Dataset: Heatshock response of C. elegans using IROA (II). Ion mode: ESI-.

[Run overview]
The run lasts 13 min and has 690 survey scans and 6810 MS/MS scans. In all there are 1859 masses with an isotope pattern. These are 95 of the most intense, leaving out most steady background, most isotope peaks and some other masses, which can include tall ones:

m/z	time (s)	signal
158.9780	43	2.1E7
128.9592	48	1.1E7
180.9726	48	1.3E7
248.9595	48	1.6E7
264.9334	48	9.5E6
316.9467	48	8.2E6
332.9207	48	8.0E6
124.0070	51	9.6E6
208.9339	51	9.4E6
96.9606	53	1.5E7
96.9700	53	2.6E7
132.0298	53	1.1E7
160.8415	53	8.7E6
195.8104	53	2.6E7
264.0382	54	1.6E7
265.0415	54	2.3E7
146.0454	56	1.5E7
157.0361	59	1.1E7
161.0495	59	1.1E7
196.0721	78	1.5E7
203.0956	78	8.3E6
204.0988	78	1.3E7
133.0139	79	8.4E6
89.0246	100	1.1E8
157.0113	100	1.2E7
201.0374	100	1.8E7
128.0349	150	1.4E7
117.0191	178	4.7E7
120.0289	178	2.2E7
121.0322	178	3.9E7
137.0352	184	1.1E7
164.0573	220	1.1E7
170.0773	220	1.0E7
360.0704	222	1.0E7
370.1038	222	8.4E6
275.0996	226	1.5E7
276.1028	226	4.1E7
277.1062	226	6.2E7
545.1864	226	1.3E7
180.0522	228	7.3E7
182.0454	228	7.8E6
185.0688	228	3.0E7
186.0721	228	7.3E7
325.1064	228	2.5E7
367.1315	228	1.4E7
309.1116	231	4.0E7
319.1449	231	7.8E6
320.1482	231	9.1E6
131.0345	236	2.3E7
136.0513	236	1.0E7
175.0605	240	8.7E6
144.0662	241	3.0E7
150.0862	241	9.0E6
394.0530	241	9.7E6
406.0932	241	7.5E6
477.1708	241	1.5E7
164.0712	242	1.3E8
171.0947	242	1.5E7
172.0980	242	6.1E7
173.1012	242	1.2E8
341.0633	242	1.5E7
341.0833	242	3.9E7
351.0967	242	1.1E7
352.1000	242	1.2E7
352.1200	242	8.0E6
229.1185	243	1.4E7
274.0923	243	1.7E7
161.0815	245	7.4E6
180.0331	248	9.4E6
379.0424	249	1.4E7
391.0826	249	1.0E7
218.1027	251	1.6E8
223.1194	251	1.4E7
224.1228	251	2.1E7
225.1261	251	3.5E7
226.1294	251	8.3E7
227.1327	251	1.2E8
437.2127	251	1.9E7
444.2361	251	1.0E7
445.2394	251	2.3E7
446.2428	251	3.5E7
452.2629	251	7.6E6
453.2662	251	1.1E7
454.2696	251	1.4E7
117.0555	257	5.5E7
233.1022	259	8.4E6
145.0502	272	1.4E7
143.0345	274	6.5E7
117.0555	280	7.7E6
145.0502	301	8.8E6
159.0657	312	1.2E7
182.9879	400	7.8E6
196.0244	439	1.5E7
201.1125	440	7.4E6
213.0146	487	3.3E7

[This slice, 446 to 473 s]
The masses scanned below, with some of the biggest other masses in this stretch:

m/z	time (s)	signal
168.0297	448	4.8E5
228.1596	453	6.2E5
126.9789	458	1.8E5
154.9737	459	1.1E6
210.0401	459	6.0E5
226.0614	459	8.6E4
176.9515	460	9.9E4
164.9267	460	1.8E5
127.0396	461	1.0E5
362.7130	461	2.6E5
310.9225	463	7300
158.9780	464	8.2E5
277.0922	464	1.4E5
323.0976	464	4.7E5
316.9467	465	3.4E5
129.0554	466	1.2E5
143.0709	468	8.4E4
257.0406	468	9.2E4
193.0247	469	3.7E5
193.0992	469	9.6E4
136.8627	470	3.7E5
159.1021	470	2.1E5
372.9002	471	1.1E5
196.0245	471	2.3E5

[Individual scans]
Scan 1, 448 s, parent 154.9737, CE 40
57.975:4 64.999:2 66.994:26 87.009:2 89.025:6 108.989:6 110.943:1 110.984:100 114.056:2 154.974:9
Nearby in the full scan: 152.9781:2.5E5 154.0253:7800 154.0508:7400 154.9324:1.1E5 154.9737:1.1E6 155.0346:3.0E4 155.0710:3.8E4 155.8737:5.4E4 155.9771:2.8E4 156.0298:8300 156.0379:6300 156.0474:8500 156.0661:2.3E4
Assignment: Neutral losses: CO2 to 110.984. Formula: undetermined. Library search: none.

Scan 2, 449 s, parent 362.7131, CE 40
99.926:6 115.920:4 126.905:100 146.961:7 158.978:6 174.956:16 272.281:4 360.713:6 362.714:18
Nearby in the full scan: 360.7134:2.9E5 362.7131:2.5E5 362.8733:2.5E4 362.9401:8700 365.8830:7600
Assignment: Reads as inorganic or metal-containing ion.

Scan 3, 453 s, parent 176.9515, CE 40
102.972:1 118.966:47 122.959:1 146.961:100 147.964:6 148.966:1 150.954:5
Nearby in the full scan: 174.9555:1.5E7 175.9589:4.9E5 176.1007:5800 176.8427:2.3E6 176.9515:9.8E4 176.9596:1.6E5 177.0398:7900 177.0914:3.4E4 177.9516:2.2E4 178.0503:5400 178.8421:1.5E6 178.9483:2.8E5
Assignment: Reads as inorganic or metal-containing ion. The spectrum may be mixed.

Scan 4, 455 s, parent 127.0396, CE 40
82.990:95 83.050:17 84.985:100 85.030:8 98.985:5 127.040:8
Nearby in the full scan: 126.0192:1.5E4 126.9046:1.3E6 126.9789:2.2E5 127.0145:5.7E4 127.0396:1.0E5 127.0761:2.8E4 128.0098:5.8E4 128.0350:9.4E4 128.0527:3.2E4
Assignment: Best ion formula, uncertain: C6H7O3-. The spectrum may be mixed.

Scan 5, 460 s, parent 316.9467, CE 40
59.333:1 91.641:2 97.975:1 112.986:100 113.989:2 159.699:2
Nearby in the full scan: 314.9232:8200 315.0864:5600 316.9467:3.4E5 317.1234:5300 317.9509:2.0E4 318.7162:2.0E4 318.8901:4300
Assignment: Reads as inorganic or metal-containing ion. This scan alone may not settle the call.

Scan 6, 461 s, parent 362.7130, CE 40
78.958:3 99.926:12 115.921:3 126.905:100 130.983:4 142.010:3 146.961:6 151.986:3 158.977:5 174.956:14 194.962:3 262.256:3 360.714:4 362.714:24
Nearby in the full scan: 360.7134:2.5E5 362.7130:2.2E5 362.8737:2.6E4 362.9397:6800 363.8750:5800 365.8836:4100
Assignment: Reads as inorganic or metal-containing ion.

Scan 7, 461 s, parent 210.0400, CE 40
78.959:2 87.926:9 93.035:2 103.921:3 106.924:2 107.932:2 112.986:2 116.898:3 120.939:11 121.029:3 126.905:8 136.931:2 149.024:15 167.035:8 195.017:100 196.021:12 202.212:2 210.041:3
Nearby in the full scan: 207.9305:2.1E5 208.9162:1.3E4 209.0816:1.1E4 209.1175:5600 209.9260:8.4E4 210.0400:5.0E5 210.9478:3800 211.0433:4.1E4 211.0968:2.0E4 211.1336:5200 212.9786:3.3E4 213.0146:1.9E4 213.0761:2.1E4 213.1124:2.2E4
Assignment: Likely formula C9H9NO5 ([M-H]-, ion C9H8NO5-).
Peak assignments: 210.041: C9H8NO5- (precursor); 195.017: C8H5NO5-•; 167.035: C8H7O4- (loss of HNCO); 149.024: C8H5O3- (loss of CH3NO2)
Ranked candidates for C9H9NO5 [M-H]-: 3-methoxy-5-[(E)-2-nitroethenyl]benzene-1,2-diol, COc1cc(C=C[N+](=O)[O-])cc(O)c1O (34%); Nitroapocynin, COc1cc(C(C)=O)cc([N+](=O)[O-])c1O (5%); other (61%)

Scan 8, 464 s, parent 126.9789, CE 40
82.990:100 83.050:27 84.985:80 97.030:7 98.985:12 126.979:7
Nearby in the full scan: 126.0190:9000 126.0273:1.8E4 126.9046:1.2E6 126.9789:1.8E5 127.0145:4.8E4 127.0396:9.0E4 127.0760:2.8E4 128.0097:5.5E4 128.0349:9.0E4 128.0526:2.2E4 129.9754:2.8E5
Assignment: Neutral losses: CO2 to 82.990. Formula: undetermined. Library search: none. The spectrum may be mixed.

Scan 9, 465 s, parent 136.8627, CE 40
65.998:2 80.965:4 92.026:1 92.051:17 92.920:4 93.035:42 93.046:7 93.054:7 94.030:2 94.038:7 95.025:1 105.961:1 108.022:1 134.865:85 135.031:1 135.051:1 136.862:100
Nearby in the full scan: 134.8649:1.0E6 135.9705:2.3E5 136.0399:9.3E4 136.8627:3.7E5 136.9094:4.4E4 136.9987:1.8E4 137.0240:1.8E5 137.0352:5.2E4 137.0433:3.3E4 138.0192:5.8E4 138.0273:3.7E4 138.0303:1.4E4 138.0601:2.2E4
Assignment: Formula: undetermined. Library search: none.

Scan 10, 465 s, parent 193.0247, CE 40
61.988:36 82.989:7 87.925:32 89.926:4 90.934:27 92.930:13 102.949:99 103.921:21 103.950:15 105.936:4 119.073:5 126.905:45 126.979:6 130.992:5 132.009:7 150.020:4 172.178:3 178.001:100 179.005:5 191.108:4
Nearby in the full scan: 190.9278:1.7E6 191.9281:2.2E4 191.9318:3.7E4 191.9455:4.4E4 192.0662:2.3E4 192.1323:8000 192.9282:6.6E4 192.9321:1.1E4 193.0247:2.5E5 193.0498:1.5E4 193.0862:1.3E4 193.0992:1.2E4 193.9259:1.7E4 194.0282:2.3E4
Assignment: Best ion formula, uncertain: C8H5N2O4-. Some main peaks are unassigned, so the spectrum may be mixed.

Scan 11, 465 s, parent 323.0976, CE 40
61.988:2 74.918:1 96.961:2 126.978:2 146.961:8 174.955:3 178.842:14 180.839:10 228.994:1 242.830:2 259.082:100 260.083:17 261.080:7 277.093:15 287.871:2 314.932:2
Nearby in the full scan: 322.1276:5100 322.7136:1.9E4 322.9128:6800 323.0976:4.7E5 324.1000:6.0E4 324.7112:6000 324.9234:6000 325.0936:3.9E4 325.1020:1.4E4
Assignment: Neutral losses: CH2O2 to 277.093, CH2O2 + H2O to 259.082. Ranked ion formulas (unconfirmed): C12H19O10- 0.52. Under C12H19O10-: fragment formulas: 277.093 C11H17O8-, 259.082 C11H15O7-. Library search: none.

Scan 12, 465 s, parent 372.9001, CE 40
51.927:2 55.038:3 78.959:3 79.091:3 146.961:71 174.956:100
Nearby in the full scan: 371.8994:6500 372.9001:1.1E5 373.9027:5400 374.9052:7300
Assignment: Reads as inorganic or metal-containing ion.

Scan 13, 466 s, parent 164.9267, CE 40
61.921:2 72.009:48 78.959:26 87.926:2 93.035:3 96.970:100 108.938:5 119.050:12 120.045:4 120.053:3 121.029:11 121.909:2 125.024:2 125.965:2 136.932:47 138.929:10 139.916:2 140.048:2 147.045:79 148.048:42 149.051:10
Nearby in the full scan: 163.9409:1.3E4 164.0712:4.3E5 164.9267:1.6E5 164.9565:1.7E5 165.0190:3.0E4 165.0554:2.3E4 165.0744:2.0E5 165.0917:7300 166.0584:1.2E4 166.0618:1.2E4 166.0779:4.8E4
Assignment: Neutral losses: CO to 136.932. Formula: undetermined. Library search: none. The spectrum may be mixed.

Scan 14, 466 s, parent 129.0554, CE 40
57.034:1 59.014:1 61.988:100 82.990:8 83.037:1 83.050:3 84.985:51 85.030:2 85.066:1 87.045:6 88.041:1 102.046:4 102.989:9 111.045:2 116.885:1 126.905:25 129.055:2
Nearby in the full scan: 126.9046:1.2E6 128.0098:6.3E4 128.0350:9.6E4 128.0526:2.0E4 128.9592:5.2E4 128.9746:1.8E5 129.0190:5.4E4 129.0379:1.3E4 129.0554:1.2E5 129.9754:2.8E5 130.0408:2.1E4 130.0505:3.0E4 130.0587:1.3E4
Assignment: Composition C6H9O3-; not identified further. Some main peaks are unassigned, so the spectrum may be mixed. The spectrum may be mixed.

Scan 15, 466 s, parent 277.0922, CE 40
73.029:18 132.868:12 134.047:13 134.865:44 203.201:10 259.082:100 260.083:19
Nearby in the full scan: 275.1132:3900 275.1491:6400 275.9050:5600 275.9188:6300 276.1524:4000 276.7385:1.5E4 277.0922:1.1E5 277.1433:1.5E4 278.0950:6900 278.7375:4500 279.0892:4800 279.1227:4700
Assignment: Neutral losses: H2O to 259.082. Formula: undetermined. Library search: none.

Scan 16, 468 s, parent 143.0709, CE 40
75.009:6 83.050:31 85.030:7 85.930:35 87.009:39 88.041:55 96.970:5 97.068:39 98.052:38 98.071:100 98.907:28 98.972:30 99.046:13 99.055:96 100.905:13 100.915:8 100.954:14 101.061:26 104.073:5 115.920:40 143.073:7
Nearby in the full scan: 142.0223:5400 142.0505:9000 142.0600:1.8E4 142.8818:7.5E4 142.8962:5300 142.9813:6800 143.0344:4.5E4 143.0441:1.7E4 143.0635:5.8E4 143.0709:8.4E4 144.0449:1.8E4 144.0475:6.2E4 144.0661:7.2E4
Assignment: Composition C7H11O3-; not identified further. Some main peaks are unassigned, so the spectrum may be mixed. The spectrum may be mixed.

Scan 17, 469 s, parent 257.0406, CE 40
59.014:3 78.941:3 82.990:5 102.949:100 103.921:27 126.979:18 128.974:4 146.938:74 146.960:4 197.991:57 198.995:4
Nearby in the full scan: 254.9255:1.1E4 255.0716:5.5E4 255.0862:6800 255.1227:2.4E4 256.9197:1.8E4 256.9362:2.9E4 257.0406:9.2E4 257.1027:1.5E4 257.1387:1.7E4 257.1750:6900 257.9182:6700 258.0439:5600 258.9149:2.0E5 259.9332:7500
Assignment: Reads as inorganic or metal-containing ion.

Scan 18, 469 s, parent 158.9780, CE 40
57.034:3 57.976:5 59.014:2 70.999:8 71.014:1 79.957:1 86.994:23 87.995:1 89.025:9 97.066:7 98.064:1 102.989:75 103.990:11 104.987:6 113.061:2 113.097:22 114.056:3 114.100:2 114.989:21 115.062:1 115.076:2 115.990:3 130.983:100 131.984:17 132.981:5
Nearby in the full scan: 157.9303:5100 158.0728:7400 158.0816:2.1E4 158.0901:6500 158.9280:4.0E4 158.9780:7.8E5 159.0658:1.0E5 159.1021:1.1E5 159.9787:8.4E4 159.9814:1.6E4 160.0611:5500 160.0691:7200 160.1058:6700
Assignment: Neutral losses: CO to 130.983, CO2 to 114.989. Formula: undetermined. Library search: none.

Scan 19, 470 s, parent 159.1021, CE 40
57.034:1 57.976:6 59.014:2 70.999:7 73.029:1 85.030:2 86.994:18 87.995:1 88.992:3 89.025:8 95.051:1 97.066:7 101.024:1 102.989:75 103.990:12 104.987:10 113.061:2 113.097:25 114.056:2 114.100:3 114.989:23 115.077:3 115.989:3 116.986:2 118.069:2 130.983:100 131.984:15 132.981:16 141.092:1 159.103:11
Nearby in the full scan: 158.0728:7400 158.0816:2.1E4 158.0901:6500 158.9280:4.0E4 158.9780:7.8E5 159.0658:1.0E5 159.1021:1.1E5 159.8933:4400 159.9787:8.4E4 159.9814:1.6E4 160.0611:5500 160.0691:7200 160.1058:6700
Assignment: Best ion formula, uncertain: C8H15O3-. Some main peaks are unassigned, so the spectrum may be mixed. The spectrum may be mixed.

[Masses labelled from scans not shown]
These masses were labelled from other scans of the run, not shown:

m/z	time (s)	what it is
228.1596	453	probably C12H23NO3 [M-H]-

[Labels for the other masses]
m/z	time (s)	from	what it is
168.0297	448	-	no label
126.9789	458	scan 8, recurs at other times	no label (perhaps background, or a peak's tail)
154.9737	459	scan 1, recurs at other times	no label (perhaps background, or a peak's tail)
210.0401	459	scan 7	probably C9H9NO5 [M-H]-
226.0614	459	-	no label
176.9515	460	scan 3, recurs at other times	probably an inorganic or metal-containing ion (perhaps background, or a peak's tail)
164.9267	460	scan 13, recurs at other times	no label (perhaps background, or a peak's tail)
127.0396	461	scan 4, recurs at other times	tentatively C6H7O3- (the spectrum may be mixed) (perhaps background, or a peak's tail)
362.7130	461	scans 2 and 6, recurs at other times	probably an inorganic or metal-containing ion (perhaps background, or a peak's tail)
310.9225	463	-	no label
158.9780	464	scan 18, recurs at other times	no label (perhaps background, or a peak's tail)
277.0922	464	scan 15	no label
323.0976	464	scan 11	no label
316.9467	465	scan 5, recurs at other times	probably an inorganic or metal-containing ion (perhaps background, or a peak's tail)
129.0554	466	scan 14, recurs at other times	probably C6H9O3- (the spectrum may be mixed) (perhaps background, or a peak's tail)
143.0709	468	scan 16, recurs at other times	probably C7H11O3- (the spectrum may be mixed) (perhaps background, or a peak's tail)
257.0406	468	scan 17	probably an inorganic or metal-containing ion
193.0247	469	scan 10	tentatively C8H5N2O4- (the spectrum may be mixed)
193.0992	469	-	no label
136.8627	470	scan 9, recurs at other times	no label (perhaps background, or a peak's tail)
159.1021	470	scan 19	tentatively C8H15O3- (the spectrum may be mixed)
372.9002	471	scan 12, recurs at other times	probably an inorganic or metal-containing ion (perhaps background, or a peak's tail)
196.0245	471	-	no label